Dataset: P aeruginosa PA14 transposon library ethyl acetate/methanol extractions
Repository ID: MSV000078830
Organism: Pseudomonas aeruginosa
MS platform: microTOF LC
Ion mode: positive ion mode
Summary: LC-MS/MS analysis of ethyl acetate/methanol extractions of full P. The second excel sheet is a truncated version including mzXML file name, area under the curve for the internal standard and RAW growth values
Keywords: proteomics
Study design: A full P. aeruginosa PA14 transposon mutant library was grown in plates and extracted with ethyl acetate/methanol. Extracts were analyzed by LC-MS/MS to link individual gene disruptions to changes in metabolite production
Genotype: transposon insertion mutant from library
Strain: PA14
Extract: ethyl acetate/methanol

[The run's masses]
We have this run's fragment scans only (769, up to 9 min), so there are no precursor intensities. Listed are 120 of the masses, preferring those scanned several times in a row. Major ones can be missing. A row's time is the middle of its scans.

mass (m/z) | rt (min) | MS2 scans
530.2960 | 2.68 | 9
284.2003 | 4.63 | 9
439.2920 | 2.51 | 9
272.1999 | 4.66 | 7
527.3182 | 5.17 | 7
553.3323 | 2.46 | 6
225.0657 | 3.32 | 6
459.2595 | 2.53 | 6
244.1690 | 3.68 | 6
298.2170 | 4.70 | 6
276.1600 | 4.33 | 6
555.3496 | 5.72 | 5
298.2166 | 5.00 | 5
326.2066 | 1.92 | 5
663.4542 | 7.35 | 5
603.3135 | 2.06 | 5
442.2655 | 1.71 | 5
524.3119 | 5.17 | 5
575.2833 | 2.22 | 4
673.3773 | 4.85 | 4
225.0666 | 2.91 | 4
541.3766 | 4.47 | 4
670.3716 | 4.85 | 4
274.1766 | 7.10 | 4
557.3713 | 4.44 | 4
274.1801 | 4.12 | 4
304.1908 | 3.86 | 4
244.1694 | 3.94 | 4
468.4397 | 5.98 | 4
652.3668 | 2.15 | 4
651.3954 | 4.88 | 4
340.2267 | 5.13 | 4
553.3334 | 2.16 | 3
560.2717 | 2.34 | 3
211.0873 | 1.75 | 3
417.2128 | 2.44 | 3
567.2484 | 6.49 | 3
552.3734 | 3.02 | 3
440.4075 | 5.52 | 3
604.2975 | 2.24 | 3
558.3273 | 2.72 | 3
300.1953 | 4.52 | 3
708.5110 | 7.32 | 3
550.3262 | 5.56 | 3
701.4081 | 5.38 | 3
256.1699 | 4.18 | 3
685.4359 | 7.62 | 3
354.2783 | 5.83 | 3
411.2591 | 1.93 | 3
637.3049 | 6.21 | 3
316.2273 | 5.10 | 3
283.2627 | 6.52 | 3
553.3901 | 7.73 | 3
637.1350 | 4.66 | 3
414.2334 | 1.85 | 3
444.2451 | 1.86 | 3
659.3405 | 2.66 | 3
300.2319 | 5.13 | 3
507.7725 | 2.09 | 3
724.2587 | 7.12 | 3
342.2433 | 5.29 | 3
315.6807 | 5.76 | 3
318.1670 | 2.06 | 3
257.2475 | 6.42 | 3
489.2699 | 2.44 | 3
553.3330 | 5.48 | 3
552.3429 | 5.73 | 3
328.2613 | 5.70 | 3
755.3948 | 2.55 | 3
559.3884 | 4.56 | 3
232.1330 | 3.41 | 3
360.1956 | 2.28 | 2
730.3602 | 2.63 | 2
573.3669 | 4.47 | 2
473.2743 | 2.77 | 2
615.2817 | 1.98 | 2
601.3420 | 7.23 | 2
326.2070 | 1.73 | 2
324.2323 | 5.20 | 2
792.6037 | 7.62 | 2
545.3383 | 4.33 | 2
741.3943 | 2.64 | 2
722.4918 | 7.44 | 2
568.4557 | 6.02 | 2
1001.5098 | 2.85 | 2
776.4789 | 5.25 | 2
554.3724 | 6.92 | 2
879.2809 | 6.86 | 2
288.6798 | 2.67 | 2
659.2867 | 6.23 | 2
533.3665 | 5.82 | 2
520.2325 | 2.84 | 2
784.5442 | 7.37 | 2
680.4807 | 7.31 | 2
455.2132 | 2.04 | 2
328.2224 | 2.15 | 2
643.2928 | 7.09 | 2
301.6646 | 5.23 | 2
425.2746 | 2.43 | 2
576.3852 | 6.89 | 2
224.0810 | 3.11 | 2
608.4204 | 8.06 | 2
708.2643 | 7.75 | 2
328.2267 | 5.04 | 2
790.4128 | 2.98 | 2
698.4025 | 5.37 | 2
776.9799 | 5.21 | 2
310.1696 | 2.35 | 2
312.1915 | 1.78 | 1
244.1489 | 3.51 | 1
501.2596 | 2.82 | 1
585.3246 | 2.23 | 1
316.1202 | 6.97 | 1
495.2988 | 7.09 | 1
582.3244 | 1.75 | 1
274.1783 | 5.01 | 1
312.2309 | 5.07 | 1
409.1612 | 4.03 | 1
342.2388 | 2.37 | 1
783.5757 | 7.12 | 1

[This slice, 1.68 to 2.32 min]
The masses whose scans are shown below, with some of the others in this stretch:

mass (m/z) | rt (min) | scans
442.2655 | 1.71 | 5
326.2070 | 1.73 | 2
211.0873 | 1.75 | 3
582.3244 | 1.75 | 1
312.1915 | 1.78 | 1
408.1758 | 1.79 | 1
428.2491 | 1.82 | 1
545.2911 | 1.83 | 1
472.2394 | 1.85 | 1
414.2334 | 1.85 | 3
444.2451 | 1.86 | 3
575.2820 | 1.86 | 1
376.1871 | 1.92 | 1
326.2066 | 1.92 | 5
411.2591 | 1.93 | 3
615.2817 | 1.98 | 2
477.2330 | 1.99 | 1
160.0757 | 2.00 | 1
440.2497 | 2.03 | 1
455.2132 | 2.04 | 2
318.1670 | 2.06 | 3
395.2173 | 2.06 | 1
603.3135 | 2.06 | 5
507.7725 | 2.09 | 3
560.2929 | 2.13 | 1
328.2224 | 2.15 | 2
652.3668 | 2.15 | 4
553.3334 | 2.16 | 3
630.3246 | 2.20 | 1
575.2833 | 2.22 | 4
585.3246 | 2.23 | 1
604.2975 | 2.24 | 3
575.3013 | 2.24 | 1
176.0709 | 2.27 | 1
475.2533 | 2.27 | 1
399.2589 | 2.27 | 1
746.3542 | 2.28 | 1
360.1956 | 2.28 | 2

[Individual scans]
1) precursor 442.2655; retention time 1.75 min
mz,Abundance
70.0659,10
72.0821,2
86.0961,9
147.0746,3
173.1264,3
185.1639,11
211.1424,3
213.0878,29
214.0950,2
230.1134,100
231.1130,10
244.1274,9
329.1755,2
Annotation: Likely formula C20H35N5O6 ([M+H]+, ion C20H36N5O6+). Estimated probability 0.79.
Candidates for C20H35N5O6 [M+H]+, with the chance of each:
  CCC(C)C(N)C(=O)NC(C(=O)N1CCCC1C(=O)NC(CC(N)=O)C(=O)O)C(C)C (in silico) (0.10)
  CC(C)CC(N)C(=O)NC(C(=O)N1CCCC1C(=O)NC(CC(N)=O)C(=O)O)C(C)C (in silico) (0.05)
  other (0.85)

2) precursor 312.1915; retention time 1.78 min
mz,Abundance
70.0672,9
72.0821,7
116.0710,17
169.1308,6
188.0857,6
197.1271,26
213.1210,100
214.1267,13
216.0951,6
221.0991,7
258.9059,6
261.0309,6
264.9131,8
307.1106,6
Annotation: Tentatively Val-pro-pro, CC(C)C(N)C(=O)N1CCCC1C(=O)N1CCCC1C(=O)O or a related isomer (C15H25N3O4, [M+H]+). Estimated probability 0.52.

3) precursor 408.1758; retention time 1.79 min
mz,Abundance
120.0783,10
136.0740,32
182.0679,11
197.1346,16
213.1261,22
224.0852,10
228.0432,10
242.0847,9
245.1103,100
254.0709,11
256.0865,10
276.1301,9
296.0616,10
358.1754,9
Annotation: Likely formula C19H25N3O7 ([M+H]+, ion C19H26N3O7+). This scan alone may not settle the call. Estimated probability 0.75.
Candidates for C19H25N3O7 [M+H]+, with the chance of each:
  Tyr-Pro-Glu, NC(Cc1ccc(O)cc1)C(=O)N1CCCC1C(=O)NC(CCC(=O)O)C(=O)O (0.15)
  Tyr-Glu-Pro, NC(Cc1ccc(O)cc1)C(=O)NC(CCC(=O)O)C(=O)N1CCCC1C(=O)O (0.03)
  other (0.82)

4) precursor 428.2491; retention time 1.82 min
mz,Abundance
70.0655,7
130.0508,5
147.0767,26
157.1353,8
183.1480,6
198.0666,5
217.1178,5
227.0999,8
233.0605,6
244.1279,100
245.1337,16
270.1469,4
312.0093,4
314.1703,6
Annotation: Likely formula C19H33N5O6 ([M+H]+, ion C19H34N5O6+). This scan alone may not settle the call. Estimated probability 0.79.
Candidates for C19H33N5O6 [M+H]+, with the chance of each:
  CCC(C)C(NC(=O)C(C)N)C(=O)N1CCCC1C(=O)NC(CCC(N)=O)C(=O)O (in silico) (0.09)
  CC(C)CC(NC(=O)C(C)N)C(=O)N1CCCC1C(=O)NC(CCC(N)=O)C(=O)O (in silico) (0.06)
  other (0.85)

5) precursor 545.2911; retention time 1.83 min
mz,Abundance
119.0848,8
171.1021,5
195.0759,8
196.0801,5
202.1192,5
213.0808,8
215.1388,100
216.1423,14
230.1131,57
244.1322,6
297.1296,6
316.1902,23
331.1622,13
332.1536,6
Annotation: Likely formula C23H40N6O9 ([M+H]+, ion C23H41N6O9+). This scan alone may not settle the call. Estimated probability 0.90.
Candidates for C23H40N6O9 [M+H]+, with the chance of each:
  CC(C)C(NC(=O)C1CCCN1C(=O)C(NC(=O)C(CCC(N)=O)NC(=O)C(N)C(C)O)C(C)O)C(=O)O (in silico) (0.18)
  other (0.82)

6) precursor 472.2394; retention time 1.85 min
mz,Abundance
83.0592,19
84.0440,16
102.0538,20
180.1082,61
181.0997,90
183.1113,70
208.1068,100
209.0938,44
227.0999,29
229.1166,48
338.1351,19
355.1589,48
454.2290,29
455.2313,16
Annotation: Neutral losses: H2O to 454.2290. Ion formula probably C20H34N5O8+. This scan alone may not settle the call. Estimated probability 0.80.

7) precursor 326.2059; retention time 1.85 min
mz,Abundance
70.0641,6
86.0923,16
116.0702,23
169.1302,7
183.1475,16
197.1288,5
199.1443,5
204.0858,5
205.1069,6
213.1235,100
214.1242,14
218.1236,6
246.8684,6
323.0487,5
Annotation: Likely formula C16H27N3O4 ([M+H]+, ion C16H28N3O4+). Estimated probability 0.77.
Candidates for C16H27N3O4 [M+H]+, with the chance of each:
  Ile-Pro-Pro, CCC(C)C(N)C(=O)N1CCCC1C(=O)N1CCCC1C(=O)O (0.32)
  Leu-Pro-Pro, CC(C)CC(N)C(=O)N1CCCC1C(=O)N1CCCC1C(=O)O (0.30)
  other (0.38)

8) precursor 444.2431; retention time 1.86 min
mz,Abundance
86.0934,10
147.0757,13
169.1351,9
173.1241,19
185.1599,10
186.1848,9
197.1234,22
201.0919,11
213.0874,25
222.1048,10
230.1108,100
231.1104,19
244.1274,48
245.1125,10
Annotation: Likely formula C19H33N5O7 ([M+H]+, ion C19H34N5O7+). This scan alone may not settle the call. Estimated probability 0.79.
Candidates for C19H33N5O7 [M+H]+, with the chance of each:
  CC(C)C(NC(=O)C(N)C(C)O)C(=O)N1CCCC1C(=O)NC(CCC(N)=O)C(=O)O (in silico) (0.06)
  CCC(C)C(NC(=O)C(N)CO)C(=O)N1CCCC1C(=O)NC(CCC(N)=O)C(=O)O (in silico) (0.04)
  other (0.90)

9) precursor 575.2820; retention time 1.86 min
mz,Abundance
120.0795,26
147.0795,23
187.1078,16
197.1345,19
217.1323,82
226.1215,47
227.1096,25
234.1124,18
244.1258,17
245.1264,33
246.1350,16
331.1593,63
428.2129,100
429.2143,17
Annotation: Likely NC(=O)CCC(NC(=O)C1CCCN1C(=O)C1CCCN1C(=O)C(N)Cc1ccccc1)C(=O)NC(CO)C(=O)O or a close isomer (C27H38N6O8, [M+H]+). This scan alone may not settle the call. Estimated probability 0.70.

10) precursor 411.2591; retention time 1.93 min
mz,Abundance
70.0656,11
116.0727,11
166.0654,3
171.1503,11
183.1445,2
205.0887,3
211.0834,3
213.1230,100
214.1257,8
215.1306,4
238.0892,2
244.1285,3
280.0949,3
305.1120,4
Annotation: Likely formula C20H34N4O5 ([M+H]+, ion C20H35N4O5+). This scan alone may not settle the call. Estimated probability 0.71.
Candidates for C20H34N4O5 [M+H]+, with the chance of each:
  CC(C)C(N)C(=O)NC(C(=O)N1CCCC1C(=O)N1CCCC1C(=O)O)C(C)C (0.43)
  other (0.57)

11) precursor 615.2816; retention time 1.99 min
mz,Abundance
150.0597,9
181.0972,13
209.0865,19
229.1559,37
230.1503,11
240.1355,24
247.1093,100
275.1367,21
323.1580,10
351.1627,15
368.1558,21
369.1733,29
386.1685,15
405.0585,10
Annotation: Likely formula C26H42N6O9S ([M+H]+, ion C26H43N6O9S+). Estimated probability 0.86. Class: Polypeptides. This scan alone may not settle the call.
Candidates for C26H42N6O9S [M+H]+, with the chance of each:
  CSCCC(NC(=O)C1CCCN1C(=O)C(CCC(=O)O)NC(=O)C(CCCCN)NC(=O)C1CCC(=O)N1)C(=O)O (in silico) (0.19)
  other (0.81)

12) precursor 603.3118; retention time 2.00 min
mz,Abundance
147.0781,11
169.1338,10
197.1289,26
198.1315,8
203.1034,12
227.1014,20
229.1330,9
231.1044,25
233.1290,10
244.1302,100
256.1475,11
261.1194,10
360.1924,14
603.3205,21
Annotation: Ion formula probably C29H43N6O8+. Estimated probability 0.58.
Candidates for C29H42N6O8 [M+H]+, with the chance of each:
  CC(C)C(N)C(=O)N1CCCC1C(=O)NC(Cc1ccc(O)cc1)C(=O)N1CCCC1C(=O)NC(CCC(N)=O)C(=O)O (0.38)
  other (0.62)

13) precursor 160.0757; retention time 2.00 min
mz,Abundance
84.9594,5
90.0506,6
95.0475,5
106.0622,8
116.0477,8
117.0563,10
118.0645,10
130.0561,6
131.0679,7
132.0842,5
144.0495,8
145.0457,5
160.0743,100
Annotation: Neutral losses: C2H2O to 118.0645. Peaks explained: 118.0645 C8H8N+, 116.0477 C8H6N+, 95.0475 C6H7O+. Likely formula C10H9NO ([M+H]+, ion C10H10NO+).

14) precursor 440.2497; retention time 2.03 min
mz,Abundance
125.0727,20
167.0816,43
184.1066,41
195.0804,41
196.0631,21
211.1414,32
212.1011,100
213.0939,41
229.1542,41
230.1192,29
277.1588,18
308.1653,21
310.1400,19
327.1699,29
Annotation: Likely formula C20H33N5O6 ([M+H]+, ion C20H34N5O6+). This scan alone may not settle the call. Estimated probability 0.81.
Candidates for C20H33N5O6 [M+H]+, with the chance of each:
  CCC(C)C(N)C(=O)N1CCCC1C(=O)NC(CC(N)=O)C(=O)N1CCCC1C(=O)O (in silico) (0.05)
  CC(C)CC(N)C(=O)N1CCCC1C(=O)NC(CC(N)=O)C(=O)N1CCCC1C(=O)O (in silico) (0.05)
  other (0.90)

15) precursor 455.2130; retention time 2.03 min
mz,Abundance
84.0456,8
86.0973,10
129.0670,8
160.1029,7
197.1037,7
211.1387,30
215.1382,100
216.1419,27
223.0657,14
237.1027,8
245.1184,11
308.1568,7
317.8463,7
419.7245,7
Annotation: Likely formula C20H30N4O8 ([M+H]+, ion C20H31N4O8+). This scan alone may not settle the call. Estimated probability 0.84.
Candidates for C20H30N4O8 [M+H]+, with the chance of each:
  CC(C)C(NC(=O)C1CCCN1C(=O)C(CCC(=O)O)NC(=O)C1CCC(=O)N1)C(=O)O (in silico) (0.13)
  other (0.87)

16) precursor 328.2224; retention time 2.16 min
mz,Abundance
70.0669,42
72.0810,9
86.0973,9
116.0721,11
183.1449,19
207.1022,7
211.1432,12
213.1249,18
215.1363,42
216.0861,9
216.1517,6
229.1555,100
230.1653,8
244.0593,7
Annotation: Likely formula C16H29N3O4 ([M+H]+, ion C16H30N3O4+). Estimated probability 0.80.
Candidates for C16H29N3O4 [M+H]+, with the chance of each:
  CCC(C)C(NC(=O)C1CCCN1C(=O)C(N)C(C)C)C(=O)O (0.15)
  Ile-Pro-Val, CCC(C)C(N)C(=O)N1CCCC1C(=O)NC(C(=O)O)C(C)C (0.11)
  Diprotin B, CC(C)CC(NC(=O)C1CCCN1C(=O)C(N)C(C)C)C(=O)O (0.11)
  Leu-Pro-Val, CC(C)CC(N)C(=O)N1CCCC1C(=O)NC(C(=O)O)C(C)C (0.03)
  other (0.60)

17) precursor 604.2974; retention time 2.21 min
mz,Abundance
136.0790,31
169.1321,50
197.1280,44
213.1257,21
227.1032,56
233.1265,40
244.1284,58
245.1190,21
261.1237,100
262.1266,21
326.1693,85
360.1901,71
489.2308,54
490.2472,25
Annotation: Likely beta-casochemotide-1, CC(C)C(NC(=O)C1CCCN1C(=O)C(N)Cc1ccc(O)cc1)C(=O)NC(CCC(=O)O)C(=O)N1CCCC1C(=O)O or a close isomer (C29H41N5O9, [M+H]+). Estimated probability 0.71.

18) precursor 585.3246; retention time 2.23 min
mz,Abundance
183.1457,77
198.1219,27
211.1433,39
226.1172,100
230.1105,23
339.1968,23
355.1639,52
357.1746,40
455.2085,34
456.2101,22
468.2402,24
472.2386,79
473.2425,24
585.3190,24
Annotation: Likely formula C26H44N6O9 ([M+H]+, ion C26H45N6O9+). This scan alone may not settle the call. Estimated probability 0.80.

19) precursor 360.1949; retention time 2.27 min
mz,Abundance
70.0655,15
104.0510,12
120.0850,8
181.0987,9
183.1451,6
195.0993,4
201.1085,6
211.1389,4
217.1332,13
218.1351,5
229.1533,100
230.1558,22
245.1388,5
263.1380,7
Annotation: Ion formula probably C16H30N3O4S+. Estimated probability 0.65.
Candidates for C16H29N3O4S [M+H]+, with the chance of each:
  Met-Pro-Ile, CCC(C)C(NC(=O)C1CCCN1C(=O)C(N)CCSC)C(=O)O (0.38)
  Met-Pro-Leu, CSCCC(N)C(=O)N1CCCC1C(=O)NC(CC(C)C)C(=O)O (0.08)
  CSCCC(N)C(=O)N1CCC(C(=O)NC(C(=O)O)C(C)C)CC1 (0.04)
  other (0.50)

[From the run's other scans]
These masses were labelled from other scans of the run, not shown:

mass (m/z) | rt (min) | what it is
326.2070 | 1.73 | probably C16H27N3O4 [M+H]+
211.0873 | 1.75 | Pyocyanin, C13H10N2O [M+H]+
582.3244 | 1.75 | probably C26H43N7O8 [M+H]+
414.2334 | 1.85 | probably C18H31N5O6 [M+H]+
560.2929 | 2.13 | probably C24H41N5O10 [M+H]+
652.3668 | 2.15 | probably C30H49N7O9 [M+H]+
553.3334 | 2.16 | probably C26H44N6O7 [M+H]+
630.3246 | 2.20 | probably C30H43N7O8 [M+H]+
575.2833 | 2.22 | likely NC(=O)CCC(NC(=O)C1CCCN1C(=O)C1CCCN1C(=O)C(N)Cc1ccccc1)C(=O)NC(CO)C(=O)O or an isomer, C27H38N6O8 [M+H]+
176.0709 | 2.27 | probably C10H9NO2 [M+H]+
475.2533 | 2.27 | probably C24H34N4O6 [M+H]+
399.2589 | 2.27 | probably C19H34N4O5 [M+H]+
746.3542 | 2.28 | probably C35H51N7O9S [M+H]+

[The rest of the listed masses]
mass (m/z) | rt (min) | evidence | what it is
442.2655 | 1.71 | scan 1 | probably C20H35N5O6 [M+H]+
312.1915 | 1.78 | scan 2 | tentatively Val-pro-pro or an isomer, C15H25N3O4 [M+H]+
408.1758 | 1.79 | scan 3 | probably C19H25N3O7 [M+H]+
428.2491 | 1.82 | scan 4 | probably C19H33N5O6 [M+H]+
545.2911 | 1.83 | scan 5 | probably C23H40N6O9 [M+H]+
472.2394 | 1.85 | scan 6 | tentatively C20H34N5O8+
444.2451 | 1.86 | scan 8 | probably C19H33N5O7 [M+H]+
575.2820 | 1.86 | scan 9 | likely NC(=O)CCC(NC(=O)C1CCCN1C(=O)C1CCCN1C(=O)C(N)Cc1ccccc1)C(=O)NC(CO)C(=O)O or an isomer, C27H38N6O8 [M+H]+
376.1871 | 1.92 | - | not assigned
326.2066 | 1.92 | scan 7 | probably C16H27N3O4 [M+H]+
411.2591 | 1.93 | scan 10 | probably C20H34N4O5 [M+H]+
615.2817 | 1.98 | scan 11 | probably C26H42N6O9S [M+H]+
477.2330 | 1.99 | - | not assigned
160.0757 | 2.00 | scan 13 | probably C10H9NO [M+H]+
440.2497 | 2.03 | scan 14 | probably C20H33N5O6 [M+H]+
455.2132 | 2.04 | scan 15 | probably C20H30N4O8 [M+H]+
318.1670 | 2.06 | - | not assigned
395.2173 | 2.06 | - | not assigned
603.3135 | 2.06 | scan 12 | tentatively C29H43N6O8+
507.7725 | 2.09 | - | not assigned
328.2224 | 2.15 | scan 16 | probably C16H29N3O4 [M+H]+
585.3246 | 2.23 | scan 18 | probably C26H44N6O9 [M+H]+
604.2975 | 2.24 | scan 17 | likely beta-casochemotide-1 or an isomer, C29H41N5O9 [M+H]+
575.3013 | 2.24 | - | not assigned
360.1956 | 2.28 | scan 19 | tentatively C16H30N3O4S+